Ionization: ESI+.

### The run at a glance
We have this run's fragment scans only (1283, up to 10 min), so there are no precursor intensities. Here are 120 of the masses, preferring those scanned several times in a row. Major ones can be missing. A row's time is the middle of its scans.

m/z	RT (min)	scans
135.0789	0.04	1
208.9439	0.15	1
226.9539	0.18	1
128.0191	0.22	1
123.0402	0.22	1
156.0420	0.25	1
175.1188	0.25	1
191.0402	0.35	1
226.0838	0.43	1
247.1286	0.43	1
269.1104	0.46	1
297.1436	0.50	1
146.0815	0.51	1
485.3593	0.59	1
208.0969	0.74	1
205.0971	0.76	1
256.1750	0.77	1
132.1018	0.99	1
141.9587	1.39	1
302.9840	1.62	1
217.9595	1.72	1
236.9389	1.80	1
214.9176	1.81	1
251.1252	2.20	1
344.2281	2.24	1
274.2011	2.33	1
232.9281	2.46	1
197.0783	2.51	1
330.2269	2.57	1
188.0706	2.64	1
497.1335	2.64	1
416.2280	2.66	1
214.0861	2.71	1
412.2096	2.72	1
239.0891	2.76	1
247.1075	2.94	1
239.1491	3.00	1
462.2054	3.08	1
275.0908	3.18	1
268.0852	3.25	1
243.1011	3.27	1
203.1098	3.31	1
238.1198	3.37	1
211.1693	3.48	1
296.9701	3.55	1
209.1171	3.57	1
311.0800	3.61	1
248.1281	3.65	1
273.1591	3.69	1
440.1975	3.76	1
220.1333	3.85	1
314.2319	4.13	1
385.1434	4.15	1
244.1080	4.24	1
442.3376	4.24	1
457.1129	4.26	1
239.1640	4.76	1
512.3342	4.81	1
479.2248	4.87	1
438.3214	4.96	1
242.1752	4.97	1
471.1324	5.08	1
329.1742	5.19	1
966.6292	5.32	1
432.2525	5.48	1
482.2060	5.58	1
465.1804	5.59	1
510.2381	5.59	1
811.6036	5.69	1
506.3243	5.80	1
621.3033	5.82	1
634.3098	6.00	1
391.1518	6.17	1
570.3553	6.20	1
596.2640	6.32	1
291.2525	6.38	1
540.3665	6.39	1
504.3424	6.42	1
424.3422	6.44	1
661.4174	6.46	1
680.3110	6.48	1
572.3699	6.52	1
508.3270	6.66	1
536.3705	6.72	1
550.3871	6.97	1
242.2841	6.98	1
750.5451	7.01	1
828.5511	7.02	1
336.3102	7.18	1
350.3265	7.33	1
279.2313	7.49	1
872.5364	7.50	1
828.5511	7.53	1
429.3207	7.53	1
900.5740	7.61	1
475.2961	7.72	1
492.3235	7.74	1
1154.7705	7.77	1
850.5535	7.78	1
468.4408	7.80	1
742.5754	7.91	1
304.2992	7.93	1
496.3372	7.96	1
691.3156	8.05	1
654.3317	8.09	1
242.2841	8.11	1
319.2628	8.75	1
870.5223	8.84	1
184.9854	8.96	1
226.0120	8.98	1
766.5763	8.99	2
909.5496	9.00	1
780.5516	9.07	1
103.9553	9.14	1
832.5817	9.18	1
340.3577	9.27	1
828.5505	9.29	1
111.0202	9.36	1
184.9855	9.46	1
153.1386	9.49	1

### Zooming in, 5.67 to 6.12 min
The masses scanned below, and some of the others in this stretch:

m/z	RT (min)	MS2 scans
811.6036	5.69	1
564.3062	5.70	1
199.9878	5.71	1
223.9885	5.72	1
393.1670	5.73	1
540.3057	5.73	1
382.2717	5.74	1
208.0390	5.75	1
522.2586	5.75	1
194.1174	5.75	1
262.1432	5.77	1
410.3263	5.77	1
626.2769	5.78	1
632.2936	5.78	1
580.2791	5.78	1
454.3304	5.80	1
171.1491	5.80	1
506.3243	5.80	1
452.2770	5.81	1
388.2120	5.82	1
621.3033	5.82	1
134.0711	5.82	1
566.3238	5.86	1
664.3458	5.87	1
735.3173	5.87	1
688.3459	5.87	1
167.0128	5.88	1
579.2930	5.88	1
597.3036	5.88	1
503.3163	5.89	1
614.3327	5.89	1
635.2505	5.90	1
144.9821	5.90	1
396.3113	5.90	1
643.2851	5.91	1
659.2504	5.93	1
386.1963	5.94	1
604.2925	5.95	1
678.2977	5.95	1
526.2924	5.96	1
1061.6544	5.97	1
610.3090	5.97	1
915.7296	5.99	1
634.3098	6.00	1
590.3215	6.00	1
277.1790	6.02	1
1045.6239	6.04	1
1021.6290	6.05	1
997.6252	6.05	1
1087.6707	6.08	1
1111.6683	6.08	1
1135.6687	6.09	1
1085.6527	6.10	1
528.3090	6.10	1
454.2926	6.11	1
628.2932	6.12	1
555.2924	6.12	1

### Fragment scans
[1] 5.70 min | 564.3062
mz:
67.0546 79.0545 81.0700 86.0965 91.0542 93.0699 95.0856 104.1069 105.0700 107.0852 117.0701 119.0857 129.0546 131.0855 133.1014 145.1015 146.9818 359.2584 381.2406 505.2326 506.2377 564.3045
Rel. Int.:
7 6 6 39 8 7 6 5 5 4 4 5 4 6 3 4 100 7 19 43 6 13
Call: Probably LPC 20:5, C28H48NO7P, as [M+Na]+. (p = 0.81).
Fragment ions: m/z 67.0546 C5H7+; m/z 79.0545 C6H7+; m/z 81.0700 C6H9+; m/z 86.0965 C5H12N+; m/z 91.0542 C7H7+; m/z 93.0699 C7H9+; m/z 95.0856 C7H11+; m/z 104.1069 C5H14NO+; m/z 105.0700 C8H9+; m/z 119.0857 C9H11+; m/z 129.0546 C6H9O3+; m/z 131.0855 C10H11+; m/z 146.9818 C2H5NaO4P+; m/z 359.2584 C23H35O3+; m/z 505.2326 C25H39NaO7P+ (loss of C3H9N); m/z 564.3045 C28H48NNaO7P+ precursor

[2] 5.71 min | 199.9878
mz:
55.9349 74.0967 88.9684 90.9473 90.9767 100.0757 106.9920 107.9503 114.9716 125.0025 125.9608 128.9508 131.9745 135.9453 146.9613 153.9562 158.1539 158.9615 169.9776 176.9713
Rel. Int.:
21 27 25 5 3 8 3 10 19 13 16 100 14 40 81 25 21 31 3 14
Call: Likely inorganic or metal-containing ion. (p = 0.80)

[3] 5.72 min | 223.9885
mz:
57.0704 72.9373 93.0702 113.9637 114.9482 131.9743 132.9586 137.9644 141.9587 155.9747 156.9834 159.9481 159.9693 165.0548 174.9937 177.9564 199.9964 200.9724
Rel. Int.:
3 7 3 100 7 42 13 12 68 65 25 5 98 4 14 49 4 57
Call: Likely inorganic or metal-containing ion. (p = 0.80)

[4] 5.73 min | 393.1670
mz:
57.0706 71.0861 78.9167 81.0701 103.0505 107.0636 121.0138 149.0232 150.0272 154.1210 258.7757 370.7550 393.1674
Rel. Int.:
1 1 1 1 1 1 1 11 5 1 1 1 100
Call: C22H26NaO5+; most likely C22H26O5 as [M+Na]+. No structure assigned. Another ion of the same compound would help confirm this. (p = 0.71).
Fragment ions: m/z 57.0706 C4H9+; m/z 71.0861 C5H11+; m/z 81.0701 C6H9+; m/z 121.0138 C3H5O5+; m/z 149.0232 C8H5O3+; m/z 393.1674 C22H26NaO5+ precursor

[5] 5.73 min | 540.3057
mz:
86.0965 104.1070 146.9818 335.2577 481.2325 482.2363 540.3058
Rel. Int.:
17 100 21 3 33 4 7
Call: C26H48NNaO7P+; most likely C26H48NO7P as [M+Na]+. No structure assigned. (p = 0.98). Likely class: Glycerophospholipids.
Fragment ions: m/z 86.0965 C5H12N+; m/z 104.1070 C5H14NO+; m/z 146.9818 C2H5NaO4P+; m/z 481.2325 C23H39NaO7P+ (loss of C3H9N); m/z 540.3058 C26H48NNaO7P+ precursor

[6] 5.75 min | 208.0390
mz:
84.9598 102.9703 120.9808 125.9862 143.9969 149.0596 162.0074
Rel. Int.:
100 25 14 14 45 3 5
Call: Probably not a sample metabolite as such: calcium adduct ion, CaC7H10N3O2+. (p = 0.80)

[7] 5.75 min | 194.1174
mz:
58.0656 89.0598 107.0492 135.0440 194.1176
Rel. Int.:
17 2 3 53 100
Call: Tentatively (4-carboxyphenyl)methyl-trimethylazanium, C[N+](C)(C)Cc1ccc(C(=O)O)cc1 (C11H16NO2, [M]+). (p = 0.58).
Fragment ions: m/z 58.0656 C3H8N+; m/z 107.0492 C7H7O+ (loss of C4H9NO); m/z 135.0440 C8H7O2+ (loss of C3H9N); m/z 194.1176 C11H16NO2+ precursor
Chance of each structure for C11H16NO2 [M]+: 58% (4-carboxyphenyl)methyl-trimethylazanium, C[N+](C)(C)Cc1ccc(C(=O)O)cc1; 6% (3-carboxyphenyl)methyl-trimethylazanium, C[N+](C)(C)Cc1cccc(C(=O)O)c1; 36% not listed

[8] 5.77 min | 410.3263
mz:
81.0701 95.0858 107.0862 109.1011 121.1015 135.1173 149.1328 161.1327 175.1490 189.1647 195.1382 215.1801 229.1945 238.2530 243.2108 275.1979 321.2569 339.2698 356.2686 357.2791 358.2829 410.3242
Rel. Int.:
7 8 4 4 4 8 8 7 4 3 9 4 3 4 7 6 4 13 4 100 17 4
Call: C24H44NO4+; most likely C24H40O4 as [M+NH4]+. No structure assigned. (p = 0.96). Likely class: Steroids and steroid derivatives.
Fragment ions: m/z 81.0701 C6H9+; m/z 95.0858 C7H11+; m/z 135.1173 C10H15+; m/z 149.1328 C11H17+; m/z 161.1327 C12H17+; m/z 195.1382 C12H19O2+; m/z 215.1801 C16H23+; m/z 238.2530 C16H32N+; m/z 339.2698 C24H35O+; m/z 357.2791 C24H37O2+ (loss of 2 H2O + NH3); m/z 410.3242 C24H44NO4+ precursor
Chance of each structure for C24H40O4 [M+NH4]+: 20% Deoxycholic acid, CC(CCC(=O)O)C1CCC2C3CCC4CC(O)CCC4(C)C3CC(O)C12C; 15% Hyodeoxycholic acid, CC(CCC(=O)O)C1CCC2C3CC(O)C4CC(O)CCC4(C)C3CCC12C; 11% ChenoDeoxyCholic acid, CC(CCC(=O)O)C1CCC2C3C(O)CC4CC(O)CCC4(C)C3CCC12C; 7% CC(CCC(=O)O)C1CCC2C3CCC4CC(O)CCC4(C)C3C(O)CC12C; 4% 1beta,3alpha-Dihydroxy-5beta-cholan-24-oic Acid, CC(CCC(=O)O)C1CCC2C3CCC4CC(O)CC(O)C4(C)C3CCC12C; 43% not listed

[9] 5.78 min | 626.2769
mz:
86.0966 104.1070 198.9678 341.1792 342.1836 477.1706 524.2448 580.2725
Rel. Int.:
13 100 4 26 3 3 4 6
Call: Fragments with one fitting formula: 104.1070 C5H14NO+, 86.0966 C5H12N+. Commonly read as 104.1070 (choline), though other structures fit. Formula: undetermined. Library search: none.

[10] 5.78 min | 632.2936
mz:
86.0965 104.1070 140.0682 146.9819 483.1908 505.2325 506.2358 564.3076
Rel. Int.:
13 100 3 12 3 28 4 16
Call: Fragments with one fitting formula: 104.1070 C5H14NO+, 86.0965 C5H12N+. Commonly read as 104.1070 (choline), though other structures fit. Ranked ion formulas (unconfirmed): C24H53NNaO12P2+ 0.11. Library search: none.

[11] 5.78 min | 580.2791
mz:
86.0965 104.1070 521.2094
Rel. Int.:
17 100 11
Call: Elutes with scan 1, and the two masses fit one molecule, C28H48NO7P, as [M+Na]+ there and [M+K]+ here. Tentatively the lipid LPC 20:5 (C28H48NO7P, [M+K]+). (p = 0.60).
Fragment ions: m/z 86.0965 C5H12N+; m/z 104.1070 C5H14NO+

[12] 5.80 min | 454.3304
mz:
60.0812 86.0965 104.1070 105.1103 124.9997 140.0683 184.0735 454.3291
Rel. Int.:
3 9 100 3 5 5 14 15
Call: Probably LPC O-14:0, C22H48NO6P, as [M+H]+. (p = 0.80).
Fragment ions: m/z 86.0965 C5H12N+; m/z 104.1070 C5H14NO+; m/z 124.9997 C2H6O4P+; m/z 184.0735 C5H15NO4P+; m/z 454.3291 C22H49NO6P+ precursor

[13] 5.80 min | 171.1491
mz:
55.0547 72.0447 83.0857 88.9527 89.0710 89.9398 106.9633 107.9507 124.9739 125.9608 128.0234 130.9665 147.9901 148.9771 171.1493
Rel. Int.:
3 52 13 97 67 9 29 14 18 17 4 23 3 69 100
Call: C9H19N2O+; most likely C9H18N2O as [M+H]+. No structure assigned. Much of the strong signal is not assigned to this ion.

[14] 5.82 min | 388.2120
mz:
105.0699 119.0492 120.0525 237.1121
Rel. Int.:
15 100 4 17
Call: C22H30NO5+; most likely C22H26O5 as [M+NH4]+. No structure assigned. (p = 0.83).
Fragment ions: m/z 105.0699 C8H9+; m/z 119.0492 C8H7O+; m/z 237.1121 C13H17O4+

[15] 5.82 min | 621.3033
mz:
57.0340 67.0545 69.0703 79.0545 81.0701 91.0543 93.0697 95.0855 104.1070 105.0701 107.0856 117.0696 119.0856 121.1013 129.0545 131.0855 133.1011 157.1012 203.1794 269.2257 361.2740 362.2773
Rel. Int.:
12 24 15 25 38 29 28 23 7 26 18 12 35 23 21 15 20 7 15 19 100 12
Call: Tentatively the lipid LPI 20:4 (C29H49O12P, [M+H]+). (p = 0.55).
Fragment ions: m/z 57.0340 C3H5O+; m/z 67.0545 C5H7+; m/z 69.0703 C5H9+; m/z 79.0545 C6H7+; m/z 81.0701 C6H9+; m/z 91.0543 C7H7+; m/z 93.0697 C7H9+; m/z 95.0855 C7H11+; m/z 105.0701 C8H9+; m/z 107.0856 C8H11+; m/z 117.0696 C9H9+; m/z 119.0856 C9H11+; m/z 121.1013 C9H13+; m/z 129.0545 C6H9O3+; m/z 131.0855 C10H11+; m/z 133.1011 C10H13+; m/z 157.1012 C12H13+; m/z 203.1794 C15H23+; m/z 269.2257 C20H29+; m/z 361.2740 C23H37O3+

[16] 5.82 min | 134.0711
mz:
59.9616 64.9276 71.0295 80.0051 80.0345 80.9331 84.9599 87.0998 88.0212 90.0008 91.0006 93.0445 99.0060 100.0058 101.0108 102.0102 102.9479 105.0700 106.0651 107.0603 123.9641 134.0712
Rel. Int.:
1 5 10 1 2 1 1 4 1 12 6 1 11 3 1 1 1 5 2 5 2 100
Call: Composition C7H8N3+; not identified further. This scan alone may not settle the call.

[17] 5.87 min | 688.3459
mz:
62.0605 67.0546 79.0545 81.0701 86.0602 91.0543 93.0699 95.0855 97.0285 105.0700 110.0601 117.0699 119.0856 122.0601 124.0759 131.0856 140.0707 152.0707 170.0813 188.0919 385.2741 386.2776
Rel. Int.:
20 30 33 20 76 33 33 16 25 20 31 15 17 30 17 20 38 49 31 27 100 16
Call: [M+H]+ of C33H54NO12P; a weak lead is CCC=CCC=CCC=CCC=CCC=CCC=CCCC(=O)OC(CO)COP(=O)(O)OCCNCC1(O)OCC(O)C(O)C1O or something close to it. (p = 0.51).
Fragment ions: m/z 62.0605 C2H8NO+; m/z 67.0546 C5H7+; m/z 79.0545 C6H7+; m/z 81.0701 C6H9+; m/z 86.0602 C4H8NO+; m/z 91.0543 C7H7+; m/z 93.0699 C7H9+; m/z 95.0855 C7H11+; m/z 97.0285 C5H5O2+; m/z 105.0700 C8H9+; m/z 110.0601 C6H8NO+; m/z 117.0699 C9H9+; m/z 119.0856 C9H11+; m/z 122.0601 C7H8NO+; m/z 124.0759 C7H10NO+; m/z 131.0856 C10H11+; m/z 140.0707 C7H10NO2+; m/z 152.0707 C8H10NO2+; m/z 170.0813 C8H12NO3+; m/z 188.0919 C8H14NO4+; m/z 385.2741 C25H37O3+

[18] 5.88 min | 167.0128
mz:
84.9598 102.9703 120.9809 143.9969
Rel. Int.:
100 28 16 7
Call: Likely inorganic or metal-containing ion. (p = 0.80)

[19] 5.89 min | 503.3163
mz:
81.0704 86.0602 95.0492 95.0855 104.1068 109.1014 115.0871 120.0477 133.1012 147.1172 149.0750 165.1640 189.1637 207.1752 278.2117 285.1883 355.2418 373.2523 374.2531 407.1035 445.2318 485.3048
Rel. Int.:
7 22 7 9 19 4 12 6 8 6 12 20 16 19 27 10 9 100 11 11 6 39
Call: Best ion formula, uncertain: C25H47N2O6S+. (p = 0.69).
Fragment ions: m/z 81.0704 C6H9+; m/z 86.0602 C4H8NO+; m/z 95.0492 C6H7O+; m/z 95.0855 C7H11+; m/z 104.1068 C5H14NO+; m/z 115.0871 C5H11N2O+; m/z 120.0477 C4H10NOS+; m/z 133.1012 C10H13+; m/z 147.1172 C11H15+; m/z 149.0750 C5H13N2OS+; m/z 165.1640 C12H21+; m/z 189.1637 C14H21+; m/z 207.1752 C14H23O+; m/z 278.2117 C17H28NO2+; m/z 285.1883 C16H29O2S+; m/z 355.2418 C19H35N2O2S+; m/z 373.2523 C19H37N2O3S+; m/z 485.3048 C25H45N2O5S+ (loss of H2O)

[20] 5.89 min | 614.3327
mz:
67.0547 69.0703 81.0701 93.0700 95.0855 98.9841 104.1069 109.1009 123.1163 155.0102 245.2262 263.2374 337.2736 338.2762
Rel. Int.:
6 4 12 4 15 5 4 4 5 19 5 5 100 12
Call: Tentatively the lipid LPI 18:2 (C27H49O12P, [M+NH4]+). (p = 0.58).
Fragment ions: m/z 67.0547 C5H7+; m/z 69.0703 C5H9+; m/z 81.0701 C6H9+; m/z 95.0855 C7H11+; m/z 98.9841 H4O4P+; m/z 109.1009 C8H13+; m/z 123.1163 C9H15+; m/z 155.0102 C3H8O5P+; m/z 245.2262 C18H29+; m/z 263.2374 C18H31O+; m/z 337.2736 C21H37O3+

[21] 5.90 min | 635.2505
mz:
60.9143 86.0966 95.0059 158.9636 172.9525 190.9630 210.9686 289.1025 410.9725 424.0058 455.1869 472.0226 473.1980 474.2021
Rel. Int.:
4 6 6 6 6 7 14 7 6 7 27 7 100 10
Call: Neutral losses: C6H10O5 to 473.1980, C6H12O6 to 455.1869. Fragments with one fitting formula: 86.0966 C5H12N+. Formula: undetermined. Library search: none.

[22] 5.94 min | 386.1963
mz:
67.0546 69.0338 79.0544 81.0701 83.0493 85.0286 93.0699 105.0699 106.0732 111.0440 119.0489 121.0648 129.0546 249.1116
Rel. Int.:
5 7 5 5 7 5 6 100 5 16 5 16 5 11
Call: C22H28NO5+; most likely C22H24O5 as [M+NH4]+. No structure assigned. (p = 0.74).
Fragment ions: m/z 67.0546 C5H7+; m/z 69.0338 C4H5O+; m/z 79.0544 C6H7+; m/z 81.0701 C6H9+; m/z 83.0493 C5H7O+; m/z 85.0286 C4H5O2+; m/z 93.0699 C7H9+; m/z 105.0699 C8H9+; m/z 111.0440 C6H7O2+; m/z 119.0489 C8H7O+; m/z 121.0648 C8H9O+; m/z 129.0546 C6H9O3+; m/z 249.1116 C14H17O4+
Chance of each structure for C22H24O5 [M+NH4]+: 12% Cc1ccc(C2OCC3OC4COC(c5ccc(C)cc5)OC4C3O2)cc1 (in silico); 88% not listed

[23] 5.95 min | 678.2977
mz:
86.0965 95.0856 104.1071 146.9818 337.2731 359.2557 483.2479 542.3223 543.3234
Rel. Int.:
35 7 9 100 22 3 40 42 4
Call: Fragments with one fitting formula: 104.1071 C5H14NO+, 95.0856 C7H11+, 86.0965 C5H12N+. Commonly read as 86.0965 (leucine or isoleucine immonium), though other structures fit. Formula: undetermined. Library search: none.

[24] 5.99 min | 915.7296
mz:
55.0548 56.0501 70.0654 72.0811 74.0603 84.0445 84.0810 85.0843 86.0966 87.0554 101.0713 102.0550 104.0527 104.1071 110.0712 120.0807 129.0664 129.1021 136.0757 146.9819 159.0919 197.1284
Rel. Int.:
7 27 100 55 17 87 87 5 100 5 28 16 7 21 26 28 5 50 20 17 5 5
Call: Fragments with one fitting formula: 159.0919 C10H11N2+, 136.0757 C8H10NO+, 129.1021 C6H13N2O+, 120.0807 C8H10N+, 110.0712 C5H8N3+, 104.1071 C5H14NO+, 102.0550 C4H8NO2+, 101.0713 C4H9N2O+, 86.0966 C5H12N+, 84.0810 C5H10N+, 84.0445 C4H6NO+, 74.0603 C3H8NO+, 72.0811 C4H10N+, 70.0654 C4H8N+, 56.0501 C3H6N+, 55.0548 C4H7+. Commonly read as 136.0757 (tyrosine immonium), 120.0807 (phenylalanine immonium), 110.0712 (histidine immonium), though other structures fit. Formula: undetermined. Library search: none.

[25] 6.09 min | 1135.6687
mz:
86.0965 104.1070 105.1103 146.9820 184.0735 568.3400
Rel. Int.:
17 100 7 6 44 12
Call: Probably LPC 22:6, C30H50NO7P, as [2M+H]+. Another ion of the same compound would help confirm this. (p = 0.79).
Fragment ions: m/z 86.0965 C5H12N+; m/z 104.1070 C5H14NO+; m/z 184.0735 C5H15NO4P+

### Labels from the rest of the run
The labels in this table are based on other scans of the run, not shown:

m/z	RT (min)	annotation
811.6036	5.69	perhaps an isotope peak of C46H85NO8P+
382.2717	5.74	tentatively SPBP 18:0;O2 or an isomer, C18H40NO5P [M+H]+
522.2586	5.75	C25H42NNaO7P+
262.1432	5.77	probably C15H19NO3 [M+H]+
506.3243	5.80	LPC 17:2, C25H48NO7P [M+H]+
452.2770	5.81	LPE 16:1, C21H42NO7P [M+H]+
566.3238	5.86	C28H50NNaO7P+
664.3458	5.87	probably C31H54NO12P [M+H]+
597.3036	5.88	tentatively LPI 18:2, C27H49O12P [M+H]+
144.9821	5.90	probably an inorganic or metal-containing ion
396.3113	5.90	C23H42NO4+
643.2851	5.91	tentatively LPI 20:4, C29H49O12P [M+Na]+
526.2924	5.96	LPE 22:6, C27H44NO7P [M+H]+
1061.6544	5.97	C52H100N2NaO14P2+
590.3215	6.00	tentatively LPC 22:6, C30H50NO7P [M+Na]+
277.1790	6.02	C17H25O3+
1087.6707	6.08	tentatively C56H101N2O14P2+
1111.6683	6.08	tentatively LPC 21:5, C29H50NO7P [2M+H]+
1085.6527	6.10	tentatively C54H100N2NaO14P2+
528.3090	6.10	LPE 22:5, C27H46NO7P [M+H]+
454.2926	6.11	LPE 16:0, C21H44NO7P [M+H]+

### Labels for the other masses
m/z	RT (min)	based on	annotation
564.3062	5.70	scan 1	likely LPC 20:5, C28H48NO7P [M+Na]+
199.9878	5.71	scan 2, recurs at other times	probably an inorganic or metal-containing ion (perhaps background, or a peak's tail)
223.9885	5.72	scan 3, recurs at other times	probably an inorganic or metal-containing ion (perhaps background, or a peak's tail)
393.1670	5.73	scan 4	probably C22H26O5 [M+Na]+
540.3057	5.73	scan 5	probably C26H48NO7P [M+Na]+
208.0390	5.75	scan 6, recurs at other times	probably a calcium adduct ion (perhaps background, or a peak's tail)
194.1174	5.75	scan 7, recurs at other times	tentatively (4-carboxyphenyl)methyl-trimethylazanium, C11H16NO2 [M]+, usually a lab contaminant (perhaps background, or a peak's tail)
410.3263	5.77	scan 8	probably C24H40O4 [M+NH4]+
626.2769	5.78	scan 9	not assigned
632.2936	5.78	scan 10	not assigned
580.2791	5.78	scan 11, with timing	probably [M+K]+ of the molecule that gives 564.3062 (likely LPC 20:5)
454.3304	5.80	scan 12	likely LPC O-14:0, C22H48NO6P [M+H]+
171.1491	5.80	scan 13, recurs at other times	probably C9H18N2O [M+H]+ (the spectrum may be mixed) (perhaps background, or a peak's tail)
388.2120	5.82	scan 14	probably C22H26O5 [M+NH4]+
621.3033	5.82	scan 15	tentatively LPI 20:4, C29H49O12P [M+H]+
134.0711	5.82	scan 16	probably C7H8N3+
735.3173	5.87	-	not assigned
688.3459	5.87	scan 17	tentatively CCC=CCC=CCC=CCC=CCC=CCC=CCCC(=O)OC(CO)COP(=O)(O)OCCNCC1(O)OCC(O)C(O)C1O or an isomer, C33H54NO12P [M+H]+
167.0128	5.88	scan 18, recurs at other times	probably an inorganic or metal-containing ion (perhaps background, or a peak's tail)
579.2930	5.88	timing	probably [M+H-H2O]+ of the molecule that gives 597.3036 (tentatively LPI 18:2)
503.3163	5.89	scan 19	tentatively C25H47N2O6S+
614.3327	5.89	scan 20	tentatively LPI 18:2, C27H49O12P [M+NH4]+
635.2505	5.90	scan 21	not assigned
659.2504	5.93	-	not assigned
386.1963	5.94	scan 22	probably C22H24O5 [M+NH4]+
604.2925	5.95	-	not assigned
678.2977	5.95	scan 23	not assigned
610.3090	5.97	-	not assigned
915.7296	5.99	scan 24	not assigned
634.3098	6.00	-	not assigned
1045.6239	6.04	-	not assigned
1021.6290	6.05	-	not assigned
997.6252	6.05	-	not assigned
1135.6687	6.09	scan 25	likely LPC 22:6, C30H50NO7P [2M+H]+
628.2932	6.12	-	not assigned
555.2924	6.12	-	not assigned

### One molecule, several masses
- At 5.70 min, 2 masses probably come from one molecule, likely LPC 20:5 (C28H48NO7P): 564.3062 [M+Na]+ and 580.2791 [M+K]+.
- At 5.88 min, 2 masses probably come from one molecule, tentatively LPI 18:2 (C27H49O12P): 597.3036 [M+H]+ and 579.2930 [M+H-H2O]+.